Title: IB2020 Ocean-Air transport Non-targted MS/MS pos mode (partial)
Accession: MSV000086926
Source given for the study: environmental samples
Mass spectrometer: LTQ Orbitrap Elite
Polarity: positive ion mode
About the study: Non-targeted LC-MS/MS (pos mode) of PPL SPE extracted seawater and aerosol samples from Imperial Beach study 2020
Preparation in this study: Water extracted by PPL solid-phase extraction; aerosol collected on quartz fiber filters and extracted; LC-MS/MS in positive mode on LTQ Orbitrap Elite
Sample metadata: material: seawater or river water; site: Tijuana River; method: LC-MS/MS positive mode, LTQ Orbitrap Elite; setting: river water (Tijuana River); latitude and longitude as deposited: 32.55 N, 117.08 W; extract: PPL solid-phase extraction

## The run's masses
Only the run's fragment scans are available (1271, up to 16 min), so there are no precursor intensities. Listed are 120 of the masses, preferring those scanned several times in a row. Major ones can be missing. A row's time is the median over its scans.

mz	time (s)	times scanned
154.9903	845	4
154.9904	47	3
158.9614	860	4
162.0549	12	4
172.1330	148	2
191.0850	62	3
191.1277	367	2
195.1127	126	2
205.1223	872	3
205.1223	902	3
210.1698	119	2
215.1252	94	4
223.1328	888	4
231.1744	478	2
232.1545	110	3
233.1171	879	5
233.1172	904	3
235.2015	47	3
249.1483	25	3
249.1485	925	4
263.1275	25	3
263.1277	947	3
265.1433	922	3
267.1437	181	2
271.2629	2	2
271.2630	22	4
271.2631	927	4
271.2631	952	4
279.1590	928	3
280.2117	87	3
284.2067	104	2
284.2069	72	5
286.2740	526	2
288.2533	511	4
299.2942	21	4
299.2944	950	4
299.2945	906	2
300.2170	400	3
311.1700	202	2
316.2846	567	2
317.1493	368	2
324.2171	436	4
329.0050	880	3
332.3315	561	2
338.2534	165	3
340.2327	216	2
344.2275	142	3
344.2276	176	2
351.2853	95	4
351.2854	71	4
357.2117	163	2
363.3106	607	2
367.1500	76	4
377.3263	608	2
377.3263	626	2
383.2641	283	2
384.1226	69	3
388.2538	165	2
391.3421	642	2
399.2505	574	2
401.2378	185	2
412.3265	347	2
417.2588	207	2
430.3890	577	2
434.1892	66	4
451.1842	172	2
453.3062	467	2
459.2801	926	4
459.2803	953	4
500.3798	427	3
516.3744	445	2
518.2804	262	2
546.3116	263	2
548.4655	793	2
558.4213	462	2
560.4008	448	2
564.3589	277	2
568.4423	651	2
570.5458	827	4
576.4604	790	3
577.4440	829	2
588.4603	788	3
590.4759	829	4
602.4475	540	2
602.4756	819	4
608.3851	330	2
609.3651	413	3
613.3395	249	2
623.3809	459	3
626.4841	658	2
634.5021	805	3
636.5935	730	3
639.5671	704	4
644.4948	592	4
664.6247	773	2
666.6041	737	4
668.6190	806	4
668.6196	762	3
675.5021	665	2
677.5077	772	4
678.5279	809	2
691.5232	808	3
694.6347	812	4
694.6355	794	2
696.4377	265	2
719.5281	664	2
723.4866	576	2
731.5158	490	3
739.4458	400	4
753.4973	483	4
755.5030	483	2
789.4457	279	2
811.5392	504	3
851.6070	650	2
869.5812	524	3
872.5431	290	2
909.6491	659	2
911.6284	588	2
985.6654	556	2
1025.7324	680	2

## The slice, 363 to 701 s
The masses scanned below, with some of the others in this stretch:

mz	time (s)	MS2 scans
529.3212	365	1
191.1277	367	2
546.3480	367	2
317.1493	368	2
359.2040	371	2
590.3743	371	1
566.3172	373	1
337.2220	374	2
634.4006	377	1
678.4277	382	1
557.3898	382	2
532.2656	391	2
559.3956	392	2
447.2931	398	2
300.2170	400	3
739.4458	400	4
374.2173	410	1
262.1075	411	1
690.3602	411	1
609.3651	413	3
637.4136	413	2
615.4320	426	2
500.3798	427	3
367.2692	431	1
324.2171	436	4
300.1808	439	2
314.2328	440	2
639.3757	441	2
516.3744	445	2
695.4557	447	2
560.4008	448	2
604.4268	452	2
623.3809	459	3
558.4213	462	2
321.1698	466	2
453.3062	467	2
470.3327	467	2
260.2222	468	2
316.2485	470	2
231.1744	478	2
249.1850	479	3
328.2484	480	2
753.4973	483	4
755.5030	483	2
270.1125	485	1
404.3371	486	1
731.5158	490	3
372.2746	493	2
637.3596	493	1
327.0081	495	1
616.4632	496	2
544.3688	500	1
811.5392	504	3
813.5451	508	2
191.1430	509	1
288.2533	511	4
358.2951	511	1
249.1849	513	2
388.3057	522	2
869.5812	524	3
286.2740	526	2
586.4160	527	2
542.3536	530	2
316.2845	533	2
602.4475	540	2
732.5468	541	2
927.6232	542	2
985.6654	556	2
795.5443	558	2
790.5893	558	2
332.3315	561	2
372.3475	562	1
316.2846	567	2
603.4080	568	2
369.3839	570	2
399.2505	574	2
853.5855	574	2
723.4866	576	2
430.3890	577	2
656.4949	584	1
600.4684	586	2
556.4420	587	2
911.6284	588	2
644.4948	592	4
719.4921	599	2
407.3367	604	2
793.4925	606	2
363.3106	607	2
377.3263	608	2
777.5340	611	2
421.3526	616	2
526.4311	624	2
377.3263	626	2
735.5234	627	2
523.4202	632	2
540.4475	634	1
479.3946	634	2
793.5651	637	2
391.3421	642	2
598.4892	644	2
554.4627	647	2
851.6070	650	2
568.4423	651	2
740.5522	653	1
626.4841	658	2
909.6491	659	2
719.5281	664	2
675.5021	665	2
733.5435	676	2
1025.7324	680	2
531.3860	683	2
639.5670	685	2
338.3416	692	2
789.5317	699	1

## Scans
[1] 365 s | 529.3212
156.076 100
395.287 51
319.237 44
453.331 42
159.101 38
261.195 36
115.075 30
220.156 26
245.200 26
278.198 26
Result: The ion is C24H49O12+. Another ion of the same compound would help confirm this.

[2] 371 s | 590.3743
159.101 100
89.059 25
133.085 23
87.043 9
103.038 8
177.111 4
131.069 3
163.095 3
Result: Ion C26H56NO13+, likely [M+NH4]+ of C26H52O13; structure open. (p = 0.99).
Peak assignments:
  87.043 = C4H7O2+
  89.059 = C4H9O2+
  103.038 = C4H7O3+
  133.085 = C6H13O3+
  159.101 = C8H15O3+
  177.111 = C8H17O4+
Ranked candidates for C26H52O13 [M+NH4]+:
  CCCCOC(=O)COCCOCCOCCOCCOCCOCCOCCOCCOCCOCCO (in silico) (0.14)
  other (0.86)

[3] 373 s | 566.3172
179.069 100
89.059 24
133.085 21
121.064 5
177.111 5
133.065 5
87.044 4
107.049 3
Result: Ion C26H48NO12+, likely [M+NH4]+ of C26H44O12; structure open. (p = 0.98).
Peak assignments:
  89.059 = C4H9O2+
  121.064 = C8H9O+
  133.065 = C9H9O+
  133.085 = C6H13O3+
  177.111 = C8H17O4+
  179.069 = C10H11O3+
Ranked candidates for C26H44O12 [M+NH4]+:
  O=C(COc1ccccc1)OCCOCCOCCOCCOCCOCCOCCOCCOCCO (in silico) (0.16)
  other (0.84)

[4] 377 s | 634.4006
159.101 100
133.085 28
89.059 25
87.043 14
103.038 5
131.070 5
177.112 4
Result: Ion C28H60NO14+, likely [M+NH4]+ of C28H56O14; structure open. (p = 0.98).
Peak assignments:
  87.043 = C4H7O2+
  89.059 = C4H9O2+
  103.038 = C4H7O3+
  131.070 = C6H11O3+
  133.085 = C6H13O3+
  159.101 = C8H15O3+
  177.112 = C8H17O4+
Ranked candidates for C28H56O14 [M+NH4]+:
  CCCCOC(=O)COCCOCCOCCOCCOCCOCCOCCOCCOCCOCCOCCO (in silico) (0.14)
  CC(C)(C)OC(=O)COCCOCCOCCOCCOCCOCCOCCOCCOCCOCCOCCO (0.04)
  other (0.82)

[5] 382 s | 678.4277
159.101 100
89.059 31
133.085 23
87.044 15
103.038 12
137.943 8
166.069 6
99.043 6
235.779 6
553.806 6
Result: Ion C30H64NO15+, likely [M+NH4]+ of C30H60O15; structure open. (p = 0.95).
Peak assignments:
  87.044 = C4H7O2+
  89.059 = C4H9O2+
  99.043 = C5H7O2+
  103.038 = C4H7O3+
  133.085 = C6H13O3+
  159.101 = C8H15O3+

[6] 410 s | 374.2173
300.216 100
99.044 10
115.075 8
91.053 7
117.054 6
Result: Best ion formula, uncertain: C18H32NO7+. (p = 0.61).
Peak assignments:
  91.053 = C7H7+
  99.044 = C5H7O2+
  115.075 = C6H11O2+
  117.054 = C5H9O3+
  300.216 = C16H30NO4+ loss of C2H2O3

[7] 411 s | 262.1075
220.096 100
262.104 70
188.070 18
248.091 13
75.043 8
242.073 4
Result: The ion is C14H16NO4+. (p = 0.99).
Peak assignments:
  75.043 = C3H7O2+
  188.070 = C11H10NO2+ loss of C3H6O2
  220.096 = C12H14NO3+ loss of C2H2O
  248.091 = C13H14NO4+ loss of CH2
  262.104 = precursor

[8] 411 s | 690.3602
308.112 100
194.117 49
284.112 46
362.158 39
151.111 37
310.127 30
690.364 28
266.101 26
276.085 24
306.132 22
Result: Low-mass fragments fit 151.111 C10H15O+. Formula candidates: C35H52N3O11+, score 0.11.

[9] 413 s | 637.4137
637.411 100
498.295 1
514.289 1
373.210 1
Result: Best ion formula, uncertain: C30H62NaO12+. Another ion of the same compound would help confirm this.

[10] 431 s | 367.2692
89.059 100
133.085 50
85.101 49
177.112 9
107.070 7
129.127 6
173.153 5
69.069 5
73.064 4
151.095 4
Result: Ion C18H39O7+, likely [M+H]+ of C18H38O7; structure open. (p = 0.99). Likely class: Organooxygen compounds.
Peak assignments:
  69.069 = C5H9+
  73.064 = C4H9O+
  85.101 = C6H13+
  89.059 = C4H9O2+
  107.070 = C4H11O3+
  129.127 = C8H17O+
  133.085 = C6H13O3+
  151.095 = C6H15O4+
  173.153 = C10H21O2+
  177.112 = C8H17O4+
Ranked candidates for C18H38O7 [M+H]+:
  CCC(C)CCOCCOCCOCCOCCOCCOCCO (0.09)
  CCCCCCOCCOCCOCCOCCOCCOCCO (0.08)
  other (0.83)

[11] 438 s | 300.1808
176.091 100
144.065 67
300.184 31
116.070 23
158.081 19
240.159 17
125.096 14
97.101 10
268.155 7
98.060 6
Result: The ion is C15H26NO5+. (p = 0.99).
Peak assignments:
  97.101 = C7H13+
  98.060 = C5H8NO+
  116.070 = C5H10NO2+
  125.096 = C8H13O+
  144.065 = C6H10NO3+
  158.081 = C7H12NO3+
  176.091 = C7H14NO4+
  240.159 = C13H22NO3+ loss of C2H4O2

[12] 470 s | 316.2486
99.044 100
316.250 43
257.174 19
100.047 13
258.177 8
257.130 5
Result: The ion is C17H34NO4+. (p = 1.00).
Peak assignments:
  99.044 = C5H7O2+
  257.174 = C14H25O4+ loss of C3H9N
  316.250 = precursor

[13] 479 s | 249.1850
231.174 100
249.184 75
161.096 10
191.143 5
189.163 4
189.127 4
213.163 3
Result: Ion C16H25O2+, likely [M+H]+ of C16H24O2; structure open. (p = 0.98).
Peak assignments:
  161.096 = C11H13O+ loss of C5H12O
  191.143 = C13H19O+ loss of C3H6O
  231.174 = C16H23O+ loss of H2O
  249.184 = precursor
Ranked candidates for C16H24O2 [M+H]+:
  CC1=C2CC3CC(CO)C(C)C2(CC1=O)C3(C)C (0.13)
  CCCC1CCC2=C(CCC3(C)C2=CCC3O)O1 (0.08)
  CC1(C)CCCC2(C)C1=CC(=O)C1(C)OCCC21 (0.04)
  other (0.75)

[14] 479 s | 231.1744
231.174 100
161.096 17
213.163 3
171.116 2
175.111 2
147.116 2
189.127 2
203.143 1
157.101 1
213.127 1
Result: The ion is C16H23O+. (p = 0.99).
Peak assignments:
  147.116 = C11H15+ loss of C5H8O
  157.101 = C12H13+ loss of C4H10O
  161.096 = C11H13O+ loss of C5H10
  171.116 = C13H15+ loss of C3H8O
  175.111 = C12H15O+ loss of C4H8
  189.127 = C13H17O+ loss of C3H6
  203.143 = C14H19O+ loss of C2H4
  213.163 = C16H21+ loss of H2O
  231.174 = precursor

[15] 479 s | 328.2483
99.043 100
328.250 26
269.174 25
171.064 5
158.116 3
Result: The ion is C18H34NO4+. (p = 1.00).
Peak assignments:
  99.043 = C5H7O2+
  171.064 = C8H11O4+
  269.174 = C15H25O4+ loss of C3H9N
  328.250 = precursor

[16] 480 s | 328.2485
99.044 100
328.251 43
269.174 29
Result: The ion is C18H34NO4+. (p = 1.00).
Peak assignments:
  99.044 = C5H7O2+
  269.174 = C15H25O4+ loss of C3H9N

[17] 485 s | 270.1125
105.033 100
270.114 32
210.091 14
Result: The ion is C16H16NO3+. (p = 0.99).
Peak assignments:
  105.033 = C7H5O+
  210.091 = C14H12NO+ loss of C2H4O2
  270.114 = precursor

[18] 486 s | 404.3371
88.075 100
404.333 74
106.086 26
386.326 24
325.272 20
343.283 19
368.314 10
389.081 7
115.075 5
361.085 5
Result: Ion C22H46NO5+, likely [M+H]+ of C22H45NO5; structure open. (p = 0.94).
Peak assignments:
  88.075 = C4H10NO+
  106.086 = C4H12NO2+
  115.075 = C6H11O2+
  325.272 = C20H37O3+
  343.283 = C20H39O4+ loss of C2H7NO
  368.314 = C22H42NO3+ loss of 2 H2O
  386.326 = C22H44NO4+ loss of H2O
  404.333 = precursor
Ranked candidates for C22H45NO5 [M+H]+:
  CCCCCCCCC(O)C(O)CCCCCCCC(=O)N(CCO)CCO (in silico) (0.15)
  other (0.85)

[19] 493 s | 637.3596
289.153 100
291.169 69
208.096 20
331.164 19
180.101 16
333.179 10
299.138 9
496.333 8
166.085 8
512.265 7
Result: Ion C35H49N4O7+, likely [M+H]+ of C35H48N4O7; structure open. (p = 0.91).
Peak assignments:
  166.085 = C9H12NO2+
  180.101 = C10H14NO2+
  208.096 = C11H14NO3+
  289.153 = C16H21N2O3+
  291.169 = C16H23N2O3+
  299.138 = C17H19N2O3+
  331.164 = C18H23N2O4+
  333.179 = C18H25N2O4+

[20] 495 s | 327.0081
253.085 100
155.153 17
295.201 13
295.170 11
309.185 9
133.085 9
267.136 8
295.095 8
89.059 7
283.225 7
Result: Best ion formula, uncertain: C9H19Cl3O4P+. This scan alone may not settle the call.

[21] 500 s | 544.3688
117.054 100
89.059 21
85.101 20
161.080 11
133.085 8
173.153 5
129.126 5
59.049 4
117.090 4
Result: Ion C25H54NO11+, likely [M+NH4]+ of C25H50O11; structure open. (p = 0.98).
Peak assignments:
  59.049 = C3H7O+
  85.101 = C6H13+
  89.059 = C4H9O2+
  117.054 = C5H9O3+
  129.126 = C8H17O+
  133.085 = C6H13O3+
  161.080 = C7H13O4+
  173.153 = C10H21O2+
Ranked candidates for C25H50O11 [M+NH4]+:
  CCCCCCOCCOCCOCCOCCOCCOCCOCCOCCOCC(=O)OC (0.49)
  CCCCCCOCCOCCOCCOCCOCCOCCOCCOCCOCCC(=O)O (0.14)
  other (0.37)

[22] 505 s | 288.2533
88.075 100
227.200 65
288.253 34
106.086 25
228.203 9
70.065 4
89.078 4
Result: Lauryl diethanolamide, CCCCCCCCCCCC(=O)N(CCO)CCO or a close isomer (C16H33NO3, [M+H]+). (p = 0.96).
Peak assignments:
  70.065 = C4H8N+
  88.075 = C4H10NO+
  106.086 = C4H12NO2+
  227.200 = C14H27O2+ loss of C2H7NO
  288.253 = precursor
Ranked candidates for C16H33NO3 [M+H]+:
  Lauryl diethanolamide, CCCCCCCCCCCC(=O)N(CCO)CCO (0.15)
  other (0.85)

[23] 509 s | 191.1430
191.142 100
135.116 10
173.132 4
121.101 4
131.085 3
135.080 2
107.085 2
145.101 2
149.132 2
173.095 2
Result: The ion is C13H19O+. (p = 1.00).
Peak assignments:
  107.085 = C8H11+ loss of C5H8O
  121.101 = C9H13+ loss of C4H6O
  131.085 = C10H11+ loss of C3H8O
  135.080 = C9H11O+ loss of C4H8
  135.116 = C10H15+ loss of C3H4O
  145.101 = C11H13+ loss of C2H6O
  149.132 = C11H17+ loss of C2H2O
  173.132 = C13H17+ loss of H2O
  191.142 = precursor

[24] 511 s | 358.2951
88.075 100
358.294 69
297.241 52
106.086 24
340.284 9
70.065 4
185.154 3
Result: The ion is C20H40NO4+. (p = 1.00). Likely class: Fatty Acyls.
Peak assignments:
  88.075 = C4H10NO+
  106.086 = C4H12NO2+
  297.241 = C18H33O3+ loss of C2H7NO
  358.294 = precursor

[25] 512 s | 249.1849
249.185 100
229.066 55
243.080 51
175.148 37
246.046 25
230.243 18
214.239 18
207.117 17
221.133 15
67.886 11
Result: The ion is C16H25O2+. This scan alone may not settle the call.

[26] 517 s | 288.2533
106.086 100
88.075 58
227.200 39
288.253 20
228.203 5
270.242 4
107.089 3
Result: C16H33NO3, seen as [M+H]+. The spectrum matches Lauryl diethanolamide, CCCCCCCCCCCC(=O)N(CCO)CCO (MSI level 2). Chain, branch and double-bond positions are not determined.
Peak assignments:
  88.075 = C4H10NO+
  106.086 = C4H12NO2+
  227.200 = C14H27O2+ loss of C2H7NO
  270.242 = C16H32NO2+ loss of H2O
  288.253 = precursor

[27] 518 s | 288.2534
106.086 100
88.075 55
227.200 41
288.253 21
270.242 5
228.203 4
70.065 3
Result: [M+H]+ of Lauryl diethanolamide (C16H33NO3); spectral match. CCCCCCCCCCCC(=O)N(CCO)CCO Chain isomers are possible.
Peak assignments:
  70.065 = C4H8N+
  88.075 = C4H10NO+
  106.086 = C4H12NO2+
  227.200 = C14H27O2+ loss of C2H7NO
  270.242 = C16H32NO2+ loss of H2O
  288.253 = precursor

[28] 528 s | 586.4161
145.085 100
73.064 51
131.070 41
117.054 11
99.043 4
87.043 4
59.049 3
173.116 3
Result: Ion C28H60NO11+, likely [M+NH4]+ of C28H56O11; structure open. (p = 0.97).
Peak assignments:
  73.064 = C4H9O+
  87.043 = C4H7O2+
  99.043 = C5H7O2+
  117.054 = C5H9O3+
  131.070 = C6H11O3+
  145.085 = C7H13O3+
Ranked candidates for C28H56O11 [M+NH4]+:
  CCCCCCCOCCOCCOCCOCCOCCOCCOCCOCCOCCC(=O)OCC (0.30)
  other (0.70)

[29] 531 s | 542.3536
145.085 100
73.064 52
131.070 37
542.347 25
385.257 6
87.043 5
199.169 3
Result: Ion C25H52NO11+, likely [M+NH4]+ of C25H48O11; structure open. (p = 0.93).
Peak assignments:
  73.064 = C4H9O+
  87.043 = C4H7O2+
  131.070 = C6H11O3+
  145.085 = C7H13O3+
  542.347 = precursor

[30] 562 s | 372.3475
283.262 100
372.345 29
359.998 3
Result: The ion is C22H46NO3+. (p = 0.98).
Peak assignments:
  283.262 = C18H35O2+ loss of C4H11NO
  372.345 = precursor

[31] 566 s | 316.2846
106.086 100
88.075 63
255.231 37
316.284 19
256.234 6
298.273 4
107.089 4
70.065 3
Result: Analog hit: Lauryl diethanolamide | CCCCCCCCCCCC(=O)N(CCO)CCO | [M+H]+ | delta +28.0313 | +C2H4. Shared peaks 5, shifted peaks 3. Likely C18H37NO3, observed as [M+H]+. Suggests C2H4 more (chain two carbons longer, or two methyls). The formula is firmer than the structure.
Peak assignments:
  70.065 = C4H8N+
  88.075 = C4H10NO+
  106.086 = C4H12NO2+
  255.231 = C16H31O2+ loss of C2H7NO
  298.273 = C18H36NO2+ loss of H2O
  316.284 = precursor

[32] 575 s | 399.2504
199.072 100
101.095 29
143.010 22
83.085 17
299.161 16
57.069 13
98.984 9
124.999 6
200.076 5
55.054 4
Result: [M+H]+, C18H39O7P, CCCCOCCOP(=O)(OCCOCCCC)OCCOCCCC, Tri(butoxyethyl)phosphate [level 2].
Peak assignments:
  57.069 = C4H9+
  83.085 = C6H11+
  98.984 = H4O4P+
  101.095 = C6H13O+
  124.999 = C2H6O4P+
  143.010 = C2H8O5P+
  199.072 = C6H16O5P+
  299.161 = C12H28O6P+

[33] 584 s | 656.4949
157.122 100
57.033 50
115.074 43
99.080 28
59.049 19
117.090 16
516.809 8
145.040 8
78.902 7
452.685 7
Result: Ion C33H70NO11+, likely [M+NH4]+ of C33H66O11; structure open. (p = 0.89).
Peak assignments:
  57.033 = C3H5O+
  59.049 = C3H7O+
  99.080 = C6H11O+
  115.074 = C6H11O2+
  117.090 = C6H13O2+
  157.122 = C9H17O2+
Ranked candidates for C33H66O11 [M+NH4]+:
  C=CCOCC(C)OCC(C)OCC(C)OCC(C)OCC(C)OCC(C)OCC(C)OCC(C)OCC(C)OCC(C)O (in silico) (0.10)
  C=CCOC(C)COC(C)COC(C)COC(C)COC(C)COC(C)COC(C)COC(C)COC(C)COC(C)CO (in silico) (0.08)
  CCC(C)(C)C(=O)OCC(C)OCC(C)OCC(C)OCC(C)OCC(C)OCC(C)OCC(C)OCC(C)OCC(C)O (0.03)
  C=CCOCCCOCCCOCCCOCCCOCCCOCCCOCCCOCCCOCCCOCC(C)O (0.03)
  other (0.76)

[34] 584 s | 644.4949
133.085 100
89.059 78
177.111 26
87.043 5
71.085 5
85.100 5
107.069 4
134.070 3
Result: Level 3: related to the [M+NH4]+ ion of Polidocanol, CCCCCCCCCCCCOCCOCCOCCOCCOCCOCCOCCOCCOCCO, with +C2H4O (+44.0262 Da). (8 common, 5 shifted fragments) Ion C32H70NO11+, neutral C32H66O11. The link is tentative.
Peak assignments:
  71.085 = C5H11+
  85.100 = C6H13+
  87.043 = C4H7O2+
  89.059 = C4H9O2+
  107.069 = C4H11O3+
  133.085 = C6H13O3+
  177.111 = C8H17O4+

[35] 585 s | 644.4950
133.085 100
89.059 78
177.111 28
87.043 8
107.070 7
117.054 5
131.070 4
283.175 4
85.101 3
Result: Ion C32H70NO11+, likely [M+NH4]+ of C32H66O11; structure open. (p = 0.87).
Peak assignments:
  87.043 = C4H7O2+
  89.059 = C4H9O2+
  107.070 = C4H11O3+
  117.054 = C5H9O3+
  131.070 = C6H11O3+
  133.085 = C6H13O3+
  177.111 = C8H17O4+
Ranked candidates for C32H66O11 [M+NH4]+:
  CCCCCCCCCCCCOCCOCCOCCOCCOCCOCCOCCOCCOCCOCCO (0.37)
  CC(C)CC(C)CC(CC(C)C)OCCOCCOCCOCCOCCOCCOCCOCCOCCOCCO (0.06)
  CCCCCCCCCCC(C)OCCOCCOCCOCCOCCOCCOCCOCCOCCOCCO (in silico) (0.04)
  other (0.53)

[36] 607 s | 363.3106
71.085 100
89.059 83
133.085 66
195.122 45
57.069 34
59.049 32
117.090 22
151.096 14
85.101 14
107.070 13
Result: Ion C20H43O5+, likely [M+H]+ of C20H42O5; structure open. (p = 0.97).
Peak assignments:
  57.069 = C4H9+
  59.049 = C3H7O+
  71.085 = C5H11+
  85.101 = C6H13+
  107.070 = C4H11O3+
  117.090 = C6H13O2+
  151.096 = C6H15O4+
  195.122 = C8H19O5+
Ranked candidates for C20H42O5 [M+H]+:
  CCCCC(CC)COCC(C)OCC(C)OCC(C)OCC(C)O (0.17)
  CCCCCCCCOCC(C)OCC(C)OCC(C)OCC(C)O (0.14)
  3,6,9,12-Tetraoxatetracosan-1-ol, CCCCCCCCCCCCOCCOCCOCCOCCO (0.07)
  2-[2-[2-(2-octoxypropoxy)propoxy]propoxy]propan-1-ol, CCCCCCCCOC(C)COC(C)COC(C)COC(C)CO (0.04)
  CCCCC(CC)COC(C)COC(C)COC(C)COC(C)CO (0.03)
  other (0.55)

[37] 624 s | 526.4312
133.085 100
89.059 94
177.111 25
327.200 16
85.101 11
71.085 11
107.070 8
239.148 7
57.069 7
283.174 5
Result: Ion C27H60NO8+, likely [M+NH4]+ of C27H56O8; structure open. (p = 0.97).
Peak assignments:
  57.069 = C4H9+
  71.085 = C5H11+
  85.101 = C6H13+
  107.070 = C4H11O3+
  239.148 = C10H23O6+
  283.174 = C12H27O7+
  327.200 = C14H31O8+
Ranked candidates for C27H56O8 [M+NH4]+:
  CCCCCCCCCCCCCOCCOCCOCCOCCOCCOCCOCCO (0.19)
  CCCCCCCCCCCC(C)OCCOCCOCCOCCOCCOCCOCCO (in silico) (0.10)
  other (0.71)

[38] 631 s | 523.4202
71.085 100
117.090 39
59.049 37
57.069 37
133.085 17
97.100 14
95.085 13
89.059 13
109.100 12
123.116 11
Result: Ion C28H59O8+, likely [M+H]+ of C28H58O8; structure open. (p = 0.71). Likely class: Organooxygen compounds.
Peak assignments:
  57.069 = C4H9+
  59.049 = C3H7O+
  71.085 = C5H11+
  95.085 = C7H11+
  97.100 = C7H13+
  109.100 = C8H13+
  117.090 = C6H13O2+
  123.116 = C9H15+

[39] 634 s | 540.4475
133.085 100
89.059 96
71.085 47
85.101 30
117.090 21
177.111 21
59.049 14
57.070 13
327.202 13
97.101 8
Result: Appears at about the same time as scan 38, and together they fit one molecule, C28H58O8, as [M+H]+ there and [M+NH4]+ here. [M+NH4]+ of C28H58O8; a weak lead is CCCCCCCCCCCCCCOCCOCCOCCOCCOCCOCCOCCO or something close to it. (p = 0.52). Likely class: Organooxygen compounds.
Peak assignments:
  57.070 = C4H9+
  59.049 = C3H7O+
  71.085 = C5H11+
  85.101 = C6H13+
  97.101 = C7H13+
  117.090 = C6H13O2+
Ranked candidates for C28H58O8 [M+NH4]+:
  CCCCCCCCCCCCCCOCCOCCOCCOCCOCCOCCOCCO (0.32)
  other (0.68)

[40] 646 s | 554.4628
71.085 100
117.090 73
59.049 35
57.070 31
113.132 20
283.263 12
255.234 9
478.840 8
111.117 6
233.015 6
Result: Ion C29H64NO8+, likely [M+NH4]+ of C29H60O8; structure open. (p = 0.94). Likely class: Organooxygen compounds.
Peak assignments:
  57.070 = C4H9+
  59.049 = C3H7O+
  71.085 = C5H11+
  111.117 = C8H15+
  113.132 = C8H17+
  117.090 = C6H13O2+
Ranked candidates for C29H60O8 [M+NH4]+:
  CCCCCCCCOCC(C)OCC(C)OCC(C)OCC(C)OCC(C)OCC(C)OCC(C)O (in silico) (0.14)
  CCCCC(CC)COCC(C)OCC(C)OCC(C)OCC(C)OCC(C)OCC(C)OCC(C)O (in silico) (0.06)
  other (0.80)

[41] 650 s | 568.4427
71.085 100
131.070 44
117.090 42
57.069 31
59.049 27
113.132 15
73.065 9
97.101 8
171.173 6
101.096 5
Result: Ion C29H62NO9+, likely [M+NH4]+ of C29H58O9; structure open. (p = 0.98).
Peak assignments:
  57.069 = C4H9+
  59.049 = C3H7O+
  71.085 = C5H11+
  73.065 = C4H9O+
  97.101 = C7H13+
  101.096 = C6H13O+
  113.132 = C8H17+
  117.090 = C6H13O2+
  131.070 = C6H11O3+
  171.173 = C11H23O+

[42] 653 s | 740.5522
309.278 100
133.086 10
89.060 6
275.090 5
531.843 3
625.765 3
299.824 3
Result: Low-mass fragments fit 133.086 C6H13O3+, 89.060 C4H9O2+.

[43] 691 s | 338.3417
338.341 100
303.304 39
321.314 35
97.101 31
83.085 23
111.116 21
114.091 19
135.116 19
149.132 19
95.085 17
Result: FA 22:1 amide, C22H43NO, [M+H]+ (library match).
Peak assignments:
  83.085 = C6H11+
  95.085 = C7H11+
  97.101 = C7H13+
  111.116 = C8H15+
  114.091 = C6H12NO+
  135.116 = C10H15+
  149.132 = C11H17+
  303.304 = C22H39+ loss of H2O + NH3
  321.314 = C22H41O+ loss of NH3
  338.341 = precursor

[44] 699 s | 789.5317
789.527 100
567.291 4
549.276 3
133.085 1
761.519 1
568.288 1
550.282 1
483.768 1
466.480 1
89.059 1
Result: Low-mass fragments fit 133.085 C6H13O3+, 89.059 C4H9O2+. Often a marker: 133.085 (polyethylene glycol unit), 89.059 (polyethylene glycol unit); isomers are possible.

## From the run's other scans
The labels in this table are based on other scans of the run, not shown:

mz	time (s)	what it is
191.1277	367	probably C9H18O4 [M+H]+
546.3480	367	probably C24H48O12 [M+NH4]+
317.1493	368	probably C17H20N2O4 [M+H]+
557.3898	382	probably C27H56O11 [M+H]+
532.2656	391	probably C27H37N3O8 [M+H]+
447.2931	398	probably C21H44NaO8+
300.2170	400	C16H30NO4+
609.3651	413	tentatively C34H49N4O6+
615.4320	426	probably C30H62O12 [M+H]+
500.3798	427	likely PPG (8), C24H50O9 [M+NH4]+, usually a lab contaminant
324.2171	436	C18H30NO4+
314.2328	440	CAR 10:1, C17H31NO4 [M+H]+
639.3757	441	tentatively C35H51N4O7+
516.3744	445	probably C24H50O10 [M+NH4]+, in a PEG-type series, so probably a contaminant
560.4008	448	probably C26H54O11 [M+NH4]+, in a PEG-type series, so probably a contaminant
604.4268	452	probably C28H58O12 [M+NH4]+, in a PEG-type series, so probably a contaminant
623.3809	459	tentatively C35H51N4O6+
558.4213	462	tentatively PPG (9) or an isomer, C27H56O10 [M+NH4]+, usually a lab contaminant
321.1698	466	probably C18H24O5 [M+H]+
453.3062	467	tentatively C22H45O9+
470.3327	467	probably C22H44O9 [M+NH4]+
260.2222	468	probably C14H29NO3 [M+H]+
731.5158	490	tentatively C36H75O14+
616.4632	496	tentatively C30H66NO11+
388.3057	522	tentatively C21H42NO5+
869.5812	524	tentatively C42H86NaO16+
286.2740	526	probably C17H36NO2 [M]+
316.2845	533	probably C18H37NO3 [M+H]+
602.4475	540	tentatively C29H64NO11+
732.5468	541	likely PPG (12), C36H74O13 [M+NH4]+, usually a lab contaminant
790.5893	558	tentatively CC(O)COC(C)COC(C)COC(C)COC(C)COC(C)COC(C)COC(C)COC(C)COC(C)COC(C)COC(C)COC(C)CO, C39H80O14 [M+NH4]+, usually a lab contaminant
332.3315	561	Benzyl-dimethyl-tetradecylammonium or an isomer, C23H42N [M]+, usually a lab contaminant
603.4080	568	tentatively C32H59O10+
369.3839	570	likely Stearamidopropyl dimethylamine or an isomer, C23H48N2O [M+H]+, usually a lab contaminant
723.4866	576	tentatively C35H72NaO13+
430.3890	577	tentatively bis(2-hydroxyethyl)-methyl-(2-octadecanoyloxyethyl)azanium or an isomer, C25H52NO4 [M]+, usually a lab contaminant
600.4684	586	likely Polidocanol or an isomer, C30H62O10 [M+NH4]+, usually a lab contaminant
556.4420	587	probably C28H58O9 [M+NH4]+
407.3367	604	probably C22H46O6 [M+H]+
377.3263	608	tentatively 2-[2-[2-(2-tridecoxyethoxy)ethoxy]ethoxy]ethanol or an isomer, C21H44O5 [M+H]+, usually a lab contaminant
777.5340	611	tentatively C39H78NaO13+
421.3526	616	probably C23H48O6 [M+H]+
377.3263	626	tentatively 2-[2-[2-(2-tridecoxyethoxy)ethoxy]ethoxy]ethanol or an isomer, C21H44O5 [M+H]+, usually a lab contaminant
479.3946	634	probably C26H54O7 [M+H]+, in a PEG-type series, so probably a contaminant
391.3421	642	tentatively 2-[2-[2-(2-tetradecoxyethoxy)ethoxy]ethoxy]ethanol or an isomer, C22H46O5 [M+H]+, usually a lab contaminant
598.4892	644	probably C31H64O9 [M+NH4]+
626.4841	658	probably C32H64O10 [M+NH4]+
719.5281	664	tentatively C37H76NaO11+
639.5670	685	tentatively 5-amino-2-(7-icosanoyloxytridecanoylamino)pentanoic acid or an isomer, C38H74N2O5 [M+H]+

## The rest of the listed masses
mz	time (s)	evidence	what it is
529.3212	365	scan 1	probably C24H49O12+
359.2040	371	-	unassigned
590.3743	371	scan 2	probably C26H52O13 [M+NH4]+
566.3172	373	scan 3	probably C26H44O12 [M+NH4]+
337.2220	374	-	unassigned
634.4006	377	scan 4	probably C28H56O14 [M+NH4]+
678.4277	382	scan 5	probably C30H60O15 [M+NH4]+
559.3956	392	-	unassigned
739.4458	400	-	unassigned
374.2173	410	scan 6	tentatively C18H32NO7+
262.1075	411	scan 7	C14H16NO4+
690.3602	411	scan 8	unassigned
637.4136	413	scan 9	tentatively C30H62NaO12+
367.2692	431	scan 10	probably C18H38O7 [M+H]+
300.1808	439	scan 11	C15H26NO5+
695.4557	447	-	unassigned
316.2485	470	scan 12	C17H34NO4+
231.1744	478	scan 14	C16H23O+
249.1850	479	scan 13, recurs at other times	probably C16H24O2 [M+H]+ (perhaps background, or a peak's tail)
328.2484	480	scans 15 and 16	C18H34NO4+
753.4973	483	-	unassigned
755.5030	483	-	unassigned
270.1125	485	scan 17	C16H16NO3+
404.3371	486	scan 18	probably C22H45NO5 [M+H]+
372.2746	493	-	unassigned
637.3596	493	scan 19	probably C35H48N4O7 [M+H]+
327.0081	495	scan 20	tentatively C9H19Cl3O4P+
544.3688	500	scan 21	probably C25H50O11 [M+NH4]+
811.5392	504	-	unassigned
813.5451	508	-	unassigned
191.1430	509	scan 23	C13H19O+
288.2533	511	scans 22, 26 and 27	Lauryl diethanolamide or an isomer, C16H33NO3 [M+H]+, usually a lab contaminant
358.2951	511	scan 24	C20H40NO4+
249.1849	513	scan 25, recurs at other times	probably C16H25O2+ (perhaps background, or a peak's tail)
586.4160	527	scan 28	probably C28H56O11 [M+NH4]+
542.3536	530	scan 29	probably C25H48O11 [M+NH4]+
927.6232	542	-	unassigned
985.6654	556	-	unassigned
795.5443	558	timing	probably [M+Na]+ of the molecule that gives 790.5893 (C39H80O14), usually a lab contaminant
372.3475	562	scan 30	C22H46NO3+
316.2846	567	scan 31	probably C18H37NO3 [M+H]+
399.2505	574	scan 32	putatively Tri(butoxyethyl)phosphate, C18H39O7P [M+H]+, usually a lab contaminant
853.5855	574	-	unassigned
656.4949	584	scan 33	probably C33H66O11 [M+NH4]+
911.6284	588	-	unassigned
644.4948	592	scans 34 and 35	probably C32H66O11 [M+NH4]+
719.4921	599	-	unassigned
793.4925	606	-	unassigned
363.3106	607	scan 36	probably C20H42O5 [M+H]+
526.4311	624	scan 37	probably C27H56O8 [M+NH4]+
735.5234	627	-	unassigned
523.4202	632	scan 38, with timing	probably [M+H]+ of the molecule that gives 540.4475 (tentatively CCCCCCCCCCCCCCOCCOCCOCCOCCOCCOCCOCCO or an isomer), usually a lab contaminant
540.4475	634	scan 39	tentatively CCCCCCCCCCCCCCOCCOCCOCCOCCOCCOCCOCCO or an isomer, C28H58O8 [M+NH4]+, usually a lab contaminant
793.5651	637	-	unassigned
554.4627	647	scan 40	probably C29H60O8 [M+NH4]+
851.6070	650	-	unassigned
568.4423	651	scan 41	probably C29H58O9 [M+NH4]+
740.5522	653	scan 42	unassigned
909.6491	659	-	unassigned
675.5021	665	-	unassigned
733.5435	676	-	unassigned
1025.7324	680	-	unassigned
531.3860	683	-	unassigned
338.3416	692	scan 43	putatively FA 22:1 amide, C22H43NO [M+H]+, usually a lab contaminant
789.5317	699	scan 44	unassigned

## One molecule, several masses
- At 558 s, 2 masses probably come from one molecule, tentatively CC(O)COC(C)COC(C)COC(C)COC(C)COC(C)COC(C)COC(C)COC(C)COC(C)COC(C)COC(C)COC(C)CO (C39H80O14), usually a lab contaminant: 790.5893 [M+NH4]+ and 795.5443 [M+Na]+.
- At 634 s, 2 masses probably come from one molecule, tentatively CCCCCCCCCCCCCCOCCOCCOCCOCCOCCOCCOCCO or an isomer (C28H58O8), usually a lab contaminant: 540.4475 [M+NH4]+ and 523.4202 [M+H]+.